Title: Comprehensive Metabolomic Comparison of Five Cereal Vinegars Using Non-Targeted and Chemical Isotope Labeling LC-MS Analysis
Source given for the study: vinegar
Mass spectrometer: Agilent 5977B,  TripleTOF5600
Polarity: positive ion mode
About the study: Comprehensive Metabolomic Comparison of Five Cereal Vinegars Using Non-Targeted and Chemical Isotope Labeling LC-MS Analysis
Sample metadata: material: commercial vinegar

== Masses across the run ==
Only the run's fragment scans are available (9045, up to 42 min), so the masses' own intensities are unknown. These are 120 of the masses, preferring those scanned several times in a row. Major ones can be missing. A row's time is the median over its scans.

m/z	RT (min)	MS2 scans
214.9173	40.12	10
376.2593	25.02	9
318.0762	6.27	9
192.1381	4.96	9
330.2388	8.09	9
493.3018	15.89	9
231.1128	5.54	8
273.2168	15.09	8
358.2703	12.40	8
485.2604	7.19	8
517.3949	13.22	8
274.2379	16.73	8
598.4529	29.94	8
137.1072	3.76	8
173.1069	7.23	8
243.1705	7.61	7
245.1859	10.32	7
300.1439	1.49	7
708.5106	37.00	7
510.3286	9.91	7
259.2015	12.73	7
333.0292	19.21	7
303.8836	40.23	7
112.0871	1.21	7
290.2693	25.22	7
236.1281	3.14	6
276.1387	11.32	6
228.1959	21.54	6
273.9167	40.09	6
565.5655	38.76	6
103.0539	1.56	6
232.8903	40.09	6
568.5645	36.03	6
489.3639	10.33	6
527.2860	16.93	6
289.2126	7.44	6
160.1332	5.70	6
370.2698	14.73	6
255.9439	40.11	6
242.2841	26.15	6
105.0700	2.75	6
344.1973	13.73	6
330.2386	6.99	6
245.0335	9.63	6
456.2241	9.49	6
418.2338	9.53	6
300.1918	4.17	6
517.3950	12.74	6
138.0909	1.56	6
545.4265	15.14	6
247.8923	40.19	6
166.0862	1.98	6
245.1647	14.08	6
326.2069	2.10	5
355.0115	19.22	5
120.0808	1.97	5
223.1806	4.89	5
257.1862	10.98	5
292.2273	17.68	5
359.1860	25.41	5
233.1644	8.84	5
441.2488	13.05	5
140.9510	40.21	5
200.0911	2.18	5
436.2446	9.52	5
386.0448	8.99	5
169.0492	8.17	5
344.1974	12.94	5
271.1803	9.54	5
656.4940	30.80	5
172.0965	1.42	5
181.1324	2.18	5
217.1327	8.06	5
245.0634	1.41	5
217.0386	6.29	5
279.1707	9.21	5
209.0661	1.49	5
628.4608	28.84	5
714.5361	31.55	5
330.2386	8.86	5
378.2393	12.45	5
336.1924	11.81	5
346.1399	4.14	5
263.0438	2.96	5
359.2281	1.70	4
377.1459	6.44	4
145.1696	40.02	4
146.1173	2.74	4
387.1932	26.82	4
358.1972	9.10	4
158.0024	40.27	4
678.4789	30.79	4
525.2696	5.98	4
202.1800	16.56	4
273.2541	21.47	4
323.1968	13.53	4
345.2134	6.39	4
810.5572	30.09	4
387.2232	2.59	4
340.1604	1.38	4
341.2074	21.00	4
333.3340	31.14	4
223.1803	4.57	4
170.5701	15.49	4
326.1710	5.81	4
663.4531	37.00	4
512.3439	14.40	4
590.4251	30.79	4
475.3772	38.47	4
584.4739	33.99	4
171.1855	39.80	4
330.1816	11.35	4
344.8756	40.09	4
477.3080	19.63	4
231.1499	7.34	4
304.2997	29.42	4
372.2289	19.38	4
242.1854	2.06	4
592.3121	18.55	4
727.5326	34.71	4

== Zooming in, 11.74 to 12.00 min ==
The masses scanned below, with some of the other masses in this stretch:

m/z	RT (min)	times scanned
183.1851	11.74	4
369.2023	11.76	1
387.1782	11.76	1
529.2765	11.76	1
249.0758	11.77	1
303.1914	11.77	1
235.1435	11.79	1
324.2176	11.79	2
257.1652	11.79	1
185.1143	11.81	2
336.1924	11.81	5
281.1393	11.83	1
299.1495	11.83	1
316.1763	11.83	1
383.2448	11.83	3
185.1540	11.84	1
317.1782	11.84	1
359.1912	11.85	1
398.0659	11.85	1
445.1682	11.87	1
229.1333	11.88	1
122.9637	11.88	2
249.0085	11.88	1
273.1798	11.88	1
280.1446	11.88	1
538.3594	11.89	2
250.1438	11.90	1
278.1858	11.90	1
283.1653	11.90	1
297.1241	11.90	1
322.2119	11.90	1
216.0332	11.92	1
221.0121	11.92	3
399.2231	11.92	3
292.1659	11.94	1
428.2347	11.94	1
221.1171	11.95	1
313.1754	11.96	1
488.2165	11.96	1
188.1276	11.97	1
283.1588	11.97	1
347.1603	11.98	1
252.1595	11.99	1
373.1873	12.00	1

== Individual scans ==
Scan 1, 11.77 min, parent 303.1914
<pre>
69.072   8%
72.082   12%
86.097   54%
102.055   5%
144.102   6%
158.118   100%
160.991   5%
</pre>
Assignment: Likely formula C14H26N2O5 ([M+H]+, ion C14H27N2O5+).
Peak formulas, by exact mass:
- 158.118 C8H16NO2+ (C6H11NO3 lost)
- 144.102 C7H14NO2+ (C7H13NO3 lost)
- 102.055 C4H8NO2+
- 86.097 C5H12N+

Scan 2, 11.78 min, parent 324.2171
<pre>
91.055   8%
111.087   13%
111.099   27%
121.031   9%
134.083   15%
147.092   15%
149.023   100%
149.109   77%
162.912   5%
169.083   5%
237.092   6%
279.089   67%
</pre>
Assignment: Best ion formula, uncertain: C18H30NO4+.

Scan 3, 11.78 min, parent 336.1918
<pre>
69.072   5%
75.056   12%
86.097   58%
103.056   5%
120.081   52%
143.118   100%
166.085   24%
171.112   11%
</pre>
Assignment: Likely formula C17H25N3O4 ([M+H]+, ion C17H26N3O4+).
Structure candidates for C17H25N3O4 [M+H]+, most likely first:
- Gly-Ile-Phe, CCC(C)C(NC(=O)CN)C(=O)NC(Cc1ccccc1)C(=O)O 0.22
- Gly-Leu-Phe, CC(C)CC(NC(=O)CN)C(=O)NC(Cc1ccccc1)C(=O)O 0.19
- none of these 0.59
Peak formulas, by exact mass:
- 171.112 C8H15N2O2+ (C9H11NO2 lost)
- 143.118 C7H15N2O+ (C10H11NO3 lost)
- 120.081 C8H10N+
- 86.097 C5H12N+
- 75.056 C2H7N2O+

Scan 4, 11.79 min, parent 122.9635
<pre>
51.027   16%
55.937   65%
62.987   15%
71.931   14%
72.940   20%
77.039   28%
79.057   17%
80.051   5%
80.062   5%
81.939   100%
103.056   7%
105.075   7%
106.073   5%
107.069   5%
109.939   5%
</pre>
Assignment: Likely inorganic or metal-containing ion.

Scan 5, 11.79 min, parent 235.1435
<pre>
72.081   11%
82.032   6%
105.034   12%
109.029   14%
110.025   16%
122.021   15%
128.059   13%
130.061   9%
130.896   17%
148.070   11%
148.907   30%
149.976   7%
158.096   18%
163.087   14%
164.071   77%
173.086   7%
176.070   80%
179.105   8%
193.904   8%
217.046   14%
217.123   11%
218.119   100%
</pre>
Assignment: Likely formula C13H18N2O2 ([M+H]+, ion C13H19N2O2+).
Peak formulas, by exact mass:
- 218.119 C13H16NO2+ (NH3 lost)
- 176.070 C10H10NO2+ (C3H9N lost)
- 164.071 C9H10NO2+ (C4H9N lost)
- 163.087 C9H11N2O+ (C4H8O lost)
- 158.096 C11H12N+ (C2H7NO2 lost)
- 110.025 C5H4NO2+ (C8H15N lost)
- 109.029 C6H5O2+ (C7H14N2 lost)
- 105.034 C7H5O+ (C6H14N2O lost)
- 72.081 C4H10N+ (C9H9NO2 lost)

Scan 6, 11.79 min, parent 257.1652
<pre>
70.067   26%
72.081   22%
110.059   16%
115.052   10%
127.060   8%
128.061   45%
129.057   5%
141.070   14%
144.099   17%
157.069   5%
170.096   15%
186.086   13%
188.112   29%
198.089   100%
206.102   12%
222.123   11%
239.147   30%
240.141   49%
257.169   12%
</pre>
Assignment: Best ion formula, uncertain: C16H21N2O+. Much of the strong signal is not assigned to this ion.

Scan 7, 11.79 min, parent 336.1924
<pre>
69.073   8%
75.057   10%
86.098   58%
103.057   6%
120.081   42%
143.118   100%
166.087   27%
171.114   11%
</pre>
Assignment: Likely formula C17H25N3O4 ([M+H]+, ion C17H26N3O4+).
Structure candidates for C17H25N3O4 [M+H]+, most likely first:
- Gly-Ile-Phe, CCC(C)C(NC(=O)CN)C(=O)NC(Cc1ccccc1)C(=O)O 0.22
- Gly-Leu-Phe, CC(C)CC(NC(=O)CN)C(=O)NC(Cc1ccccc1)C(=O)O 0.19
- none of these 0.59
Peak formulas, by exact mass:
- 171.114 C8H15N2O2+ (C9H11NO2 lost)
- 166.087 C9H12NO2+ (C8H14N2O2 lost)
- 143.118 C7H15N2O+ (C10H11NO3 lost)
- 120.081 C8H10N+

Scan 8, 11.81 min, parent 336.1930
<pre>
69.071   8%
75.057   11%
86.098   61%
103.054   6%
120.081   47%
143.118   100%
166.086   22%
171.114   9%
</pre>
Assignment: Likely formula C17H25N3O4 ([M+H]+, ion C17H26N3O4+).
Structure candidates for C17H25N3O4 [M+H]+, most likely first:
- Gly-Ile-Phe, CCC(C)C(NC(=O)CN)C(=O)NC(Cc1ccccc1)C(=O)O 0.22
- Gly-Leu-Phe, CC(C)CC(NC(=O)CN)C(=O)NC(Cc1ccccc1)C(=O)O 0.19
- none of these 0.59
Peak formulas, by exact mass:
- 171.114 C8H15N2O2+ (C9H11NO2 lost)
- 166.086 C9H12NO2+ (C8H14N2O2 lost)
- 143.118 C7H15N2O+ (C10H11NO3 lost)
- 120.081 C8H10N+
- 103.054 C8H7+
- 75.057 C2H7N2O+

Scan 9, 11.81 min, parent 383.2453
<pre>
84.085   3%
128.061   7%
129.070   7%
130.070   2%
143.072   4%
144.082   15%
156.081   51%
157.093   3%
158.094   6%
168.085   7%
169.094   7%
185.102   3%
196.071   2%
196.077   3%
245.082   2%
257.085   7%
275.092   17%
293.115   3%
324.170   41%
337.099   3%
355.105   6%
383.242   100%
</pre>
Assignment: Fragments with one fitting formula: 156.081 C11H10N+, 144.082 C10H10N+, 129.070 C10H9+.

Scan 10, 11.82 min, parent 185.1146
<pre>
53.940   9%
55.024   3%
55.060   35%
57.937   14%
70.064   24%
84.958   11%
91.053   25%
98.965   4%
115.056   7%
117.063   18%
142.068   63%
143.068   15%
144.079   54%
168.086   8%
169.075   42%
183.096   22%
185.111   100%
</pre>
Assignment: No confident match or formula.

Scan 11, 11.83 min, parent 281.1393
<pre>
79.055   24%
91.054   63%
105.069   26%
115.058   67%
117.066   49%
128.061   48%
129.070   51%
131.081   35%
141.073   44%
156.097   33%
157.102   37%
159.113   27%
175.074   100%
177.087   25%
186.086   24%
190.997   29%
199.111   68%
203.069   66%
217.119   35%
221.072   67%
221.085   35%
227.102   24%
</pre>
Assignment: Tentative formulas, best first: C16H17N4O+ 0.27. Fragments with one fitting formula: 157.102 C12H13+, 131.081 C5H11N2O2+, 129.070 C10H9+, 91.054 C7H7+, 79.055 C6H7+.

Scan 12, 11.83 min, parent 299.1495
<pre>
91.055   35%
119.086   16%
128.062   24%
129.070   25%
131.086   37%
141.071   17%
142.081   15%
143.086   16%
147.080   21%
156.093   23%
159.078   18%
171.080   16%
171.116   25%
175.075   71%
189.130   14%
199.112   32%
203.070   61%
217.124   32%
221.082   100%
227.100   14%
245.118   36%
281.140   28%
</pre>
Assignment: [M+H]+ of C15H22O6. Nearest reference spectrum Hydroheptilidic-acid, C1(C(C)C)CCC2(O)COC(=O)C2C1C=C(CO)C(=O)O; the fit is partial, so an isomer is as likely. Class: Prenol lipids.
Peak formulas, by exact mass:
- 245.118 C15H17O3+ (3 H2O lost)
- 221.082 C12H13O4+
- 217.124 C14H17O2+
- 203.070 C12H11O3+
- 199.112 C14H15O+
- 156.093 C12H12+•
- 147.080 C10H11O+ (C5H12O5 lost)
- 143.086 C11H11+
- 141.071 C11H9+
- 131.086 C10H11+ (C5H12O6 lost)
- 129.070 C10H9+
- 128.062 C10H8+•
- 119.086 C9H11+ (C6H12O6 lost)
- 91.055 C7H7+

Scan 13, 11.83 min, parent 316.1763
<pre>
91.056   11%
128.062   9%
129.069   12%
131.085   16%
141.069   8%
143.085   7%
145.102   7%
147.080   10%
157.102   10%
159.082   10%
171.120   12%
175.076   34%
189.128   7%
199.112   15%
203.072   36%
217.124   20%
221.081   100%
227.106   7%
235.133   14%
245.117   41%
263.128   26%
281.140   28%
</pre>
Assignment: Elutes with scan 12, and together they fit one molecule, C15H22O6, as [M+H]+ there and [M+NH4]+ here. [M+NH4]+ of C15H22O6; a weak lead is Hydroheptilidic-acid, CC(C)C1CCC2(O)COC(=O)C2C1C=C(CO)C(=O)O or something close to it. Class: Prenol lipids.
Structure candidates for C15H22O6 [M+NH4]+, most likely first:
- Hydroheptilidic-acid, CC(C)C1CCC2(O)COC(=O)C2C1C=C(CO)C(=O)O 0.29
- CC(C)C1CCC(O)(CO)C2C(=O)OCC(C(=O)O)=CC12 0.12
- none of these 0.59
Peak formulas, by exact mass:
- 281.140 C15H21O5+ (H2O + NH3 lost)
- 263.128 C15H19O4+ (2 H2O + NH3 lost)
- 245.117 C15H17O3+
- 235.133 C14H19O3+
- 227.106 C15H15O2+
- 221.081 C12H13O4+
- 217.124 C14H17O2+
- 203.072 C12H11O3+
- 199.112 C14H15O+
- 189.128 C13H17O+
- 157.102 C12H13+
- 147.080 C10H11O+
- 145.102 C11H13+
- 143.085 C11H11+
- 141.069 C11H9+
- 131.085 C10H11+
- 129.069 C10H9+

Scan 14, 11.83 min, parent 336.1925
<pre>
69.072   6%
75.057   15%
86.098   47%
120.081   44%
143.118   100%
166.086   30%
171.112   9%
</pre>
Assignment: Likely formula C17H25N3O4 ([M+H]+, ion C17H26N3O4+).
Structure candidates for C17H25N3O4 [M+H]+, most likely first:
- Gly-Ile-Phe, CCC(C)C(NC(=O)CN)C(=O)NC(Cc1ccccc1)C(=O)O 0.22
- Gly-Leu-Phe, CC(C)CC(NC(=O)CN)C(=O)NC(Cc1ccccc1)C(=O)O 0.19
- none of these 0.59
Peak formulas, by exact mass:
- 171.112 C8H15N2O2+ (C9H11NO2 lost)
- 166.086 C9H12NO2+ (C8H14N2O2 lost)
- 143.118 C7H15N2O+ (C10H11NO3 lost)
- 120.081 C8H10N+
- 86.098 C5H12N+

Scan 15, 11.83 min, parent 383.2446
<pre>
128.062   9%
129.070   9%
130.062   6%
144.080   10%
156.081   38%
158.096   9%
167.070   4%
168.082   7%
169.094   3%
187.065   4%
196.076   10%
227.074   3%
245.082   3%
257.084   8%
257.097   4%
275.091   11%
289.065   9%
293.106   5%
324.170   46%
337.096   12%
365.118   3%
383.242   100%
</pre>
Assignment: Tentative formulas, best first: C22H31N4O2+ 0.09. Fragments with one fitting formula: 158.096 C11H12N+, 156.081 C11H10N+, 129.070 C10H9+.

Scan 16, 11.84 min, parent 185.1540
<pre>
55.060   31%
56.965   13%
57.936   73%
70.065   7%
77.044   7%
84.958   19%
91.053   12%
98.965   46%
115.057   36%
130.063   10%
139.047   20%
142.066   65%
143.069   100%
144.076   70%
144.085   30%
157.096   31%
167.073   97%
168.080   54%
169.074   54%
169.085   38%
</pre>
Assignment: Not annotated.

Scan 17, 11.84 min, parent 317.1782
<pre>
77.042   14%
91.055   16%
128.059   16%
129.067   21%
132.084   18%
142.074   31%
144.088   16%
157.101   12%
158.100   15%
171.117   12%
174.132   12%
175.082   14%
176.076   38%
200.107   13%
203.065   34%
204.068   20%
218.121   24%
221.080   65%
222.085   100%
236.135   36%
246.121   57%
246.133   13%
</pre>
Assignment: Composition C15H26NO6+; not identified further. What was isolated is the M+1 isotope of that ion.

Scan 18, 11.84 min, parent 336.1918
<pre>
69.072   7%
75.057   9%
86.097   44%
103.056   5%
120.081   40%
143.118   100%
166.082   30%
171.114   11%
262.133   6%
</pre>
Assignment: Likely formula C17H25N3O4 ([M+H]+, ion C17H26N3O4+).
Structure candidates for C17H25N3O4 [M+H]+, most likely first:
- Gly-Ile-Phe, CCC(C)C(NC(=O)CN)C(=O)NC(Cc1ccccc1)C(=O)O 0.22
- Gly-Leu-Phe, CC(C)CC(NC(=O)CN)C(=O)NC(Cc1ccccc1)C(=O)O 0.19
- none of these 0.59
Peak formulas, by exact mass:
- 171.114 C8H15N2O2+ (C9H11NO2 lost)
- 166.082 C4H12N3O4+ (C13H14 lost)
- 143.118 C7H15N2O+ (C10H11NO3 lost)
- 120.081 C8H10N+
- 86.097 C5H12N+

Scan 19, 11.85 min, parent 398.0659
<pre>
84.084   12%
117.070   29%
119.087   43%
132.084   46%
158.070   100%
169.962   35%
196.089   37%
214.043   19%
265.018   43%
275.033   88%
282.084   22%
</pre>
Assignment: Tentative formulas, best first: C16H17FN3O4S2+ 0.88; C15H16N3O8S+ 0.11. Top candidate: [M+H]+ of C16H16FN3O4S2. If C16H17FN3O4S2+: fragment formulas: 214.043 C11H8N3S+, 158.070 C9H8N3+, 119.087 C6H12FO+, 117.070 C9H9+.

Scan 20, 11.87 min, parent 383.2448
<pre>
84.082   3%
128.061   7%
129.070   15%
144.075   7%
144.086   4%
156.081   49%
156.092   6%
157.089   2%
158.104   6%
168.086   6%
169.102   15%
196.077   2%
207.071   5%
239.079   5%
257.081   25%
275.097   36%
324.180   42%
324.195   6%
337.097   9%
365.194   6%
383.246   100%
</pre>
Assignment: Fragments with one fitting formula: 169.102 C13H13+, 156.081 C11H10N+, 129.070 C10H9+, 84.082 C5H10N+.

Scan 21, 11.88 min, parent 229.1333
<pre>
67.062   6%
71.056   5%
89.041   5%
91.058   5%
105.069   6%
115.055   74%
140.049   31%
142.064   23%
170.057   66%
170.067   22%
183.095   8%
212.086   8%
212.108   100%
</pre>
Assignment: Likely formula C14H16N2O ([M+H]+, ion C14H17N2O+).
Structure candidates for C14H16N2O [M+H]+, most likely first:
- 3-(1H-indol-3-yl)-N-propan-2-ylprop-2-enamide, CC(C)NC(=O)C=Cc1c[nH]c2ccccc12 0.12
- none of these 0.88
Peak formulas, by exact mass:
- 212.108 C14H14NO+ (NH3 lost)
- 140.049 C10H6N+ (C4H11NO lost)
- 115.055 C9H7+ (C5H10N2O lost)
- 105.069 C8H9+ (C6H8N2O lost)

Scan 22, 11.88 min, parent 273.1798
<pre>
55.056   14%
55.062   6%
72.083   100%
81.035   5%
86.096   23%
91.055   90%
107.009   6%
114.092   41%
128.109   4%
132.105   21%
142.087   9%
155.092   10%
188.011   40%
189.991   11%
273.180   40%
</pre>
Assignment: Composition C13H25N2O4+; not identified further. A better scan would help confirm this.

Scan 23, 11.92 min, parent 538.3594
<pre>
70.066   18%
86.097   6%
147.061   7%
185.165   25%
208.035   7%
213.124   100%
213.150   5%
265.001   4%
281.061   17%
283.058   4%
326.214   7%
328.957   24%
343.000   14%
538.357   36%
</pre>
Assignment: Best ion formula, uncertain: C27H48N5O6+.
Structure candidates for C27H47N5O6 [M+H]+, most likely first:
- CCC(C)C(N)C(=O)NC(C(=O)NC(C(=O)N1CCCC1C(=O)N1CCCC1C(=O)O)C(C)CC)C(C)C (in silico) 0.18
- none of these 0.82
Peak formulas, by exact mass:
- 538.357 precursor
- 213.150 C12H21O3+
- 213.124 C10H17N2O3+
- 208.035 C8H6N3O4+
- 185.165 C10H21N2O+
- 86.097 C5H12N+
- 70.066 C4H8N+

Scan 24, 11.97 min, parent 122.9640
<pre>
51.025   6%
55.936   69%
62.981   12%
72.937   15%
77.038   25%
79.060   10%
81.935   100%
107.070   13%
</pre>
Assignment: Likely inorganic or metal-containing ion.

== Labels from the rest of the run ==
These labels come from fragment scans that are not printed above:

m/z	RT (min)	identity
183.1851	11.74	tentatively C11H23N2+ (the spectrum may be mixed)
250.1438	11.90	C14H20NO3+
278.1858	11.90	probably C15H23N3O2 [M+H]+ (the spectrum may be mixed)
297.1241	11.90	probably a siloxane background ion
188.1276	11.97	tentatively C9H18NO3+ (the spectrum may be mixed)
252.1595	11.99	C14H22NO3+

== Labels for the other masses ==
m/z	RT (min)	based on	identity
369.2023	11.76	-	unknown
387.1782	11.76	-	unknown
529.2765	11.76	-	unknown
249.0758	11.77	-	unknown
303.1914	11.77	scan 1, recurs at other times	probably C14H26N2O5 [M+H]+ (perhaps background, or a peak's tail)
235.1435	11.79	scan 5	probably C13H18N2O2 [M+H]+
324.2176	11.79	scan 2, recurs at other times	tentatively C18H30NO4+ (perhaps background, or a peak's tail)
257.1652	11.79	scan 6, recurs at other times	tentatively C16H21N2O+ (the spectrum may be mixed) (perhaps background, or a peak's tail)
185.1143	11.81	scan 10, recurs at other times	unknown (perhaps background, or a peak's tail)
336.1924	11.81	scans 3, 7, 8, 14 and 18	probably C17H25N3O4 [M+H]+
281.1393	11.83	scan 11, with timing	probably [M+H-H2O]+ of the molecule that gives 299.1495 (tentatively Hydroheptilidic-acid or an isomer)
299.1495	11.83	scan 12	tentatively Hydroheptilidic-acid or an isomer, C15H22O6 [M+H]+
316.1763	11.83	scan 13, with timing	probably [M+NH4]+ of the molecule that gives 299.1495 (tentatively Hydroheptilidic-acid or an isomer)
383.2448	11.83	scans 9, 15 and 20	unknown
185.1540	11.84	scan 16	unknown
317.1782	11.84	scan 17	perhaps an isotope peak of C15H26NO6+
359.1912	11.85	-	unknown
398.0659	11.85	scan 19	unknown
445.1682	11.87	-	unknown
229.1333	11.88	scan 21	probably C14H16N2O [M+H]+
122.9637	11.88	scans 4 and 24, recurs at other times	probably an inorganic or metal-containing ion (perhaps background, or a peak's tail)
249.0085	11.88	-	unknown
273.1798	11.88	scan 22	probably C13H25N2O4+
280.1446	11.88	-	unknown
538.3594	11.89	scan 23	tentatively C27H48N5O6+
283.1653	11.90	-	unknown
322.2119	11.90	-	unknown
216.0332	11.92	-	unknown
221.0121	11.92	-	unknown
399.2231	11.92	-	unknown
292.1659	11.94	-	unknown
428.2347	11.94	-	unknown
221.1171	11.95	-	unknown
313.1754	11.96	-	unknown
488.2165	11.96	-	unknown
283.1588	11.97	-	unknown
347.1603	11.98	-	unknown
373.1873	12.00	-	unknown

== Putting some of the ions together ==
- At 11.83 min, 3 masses probably come from one molecule, tentatively Hydroheptilidic-acid or an isomer (C15H22O6): 299.1495 [M+H]+, 316.1763 [M+NH4]+ and 281.1393 [M+H-H2O]+.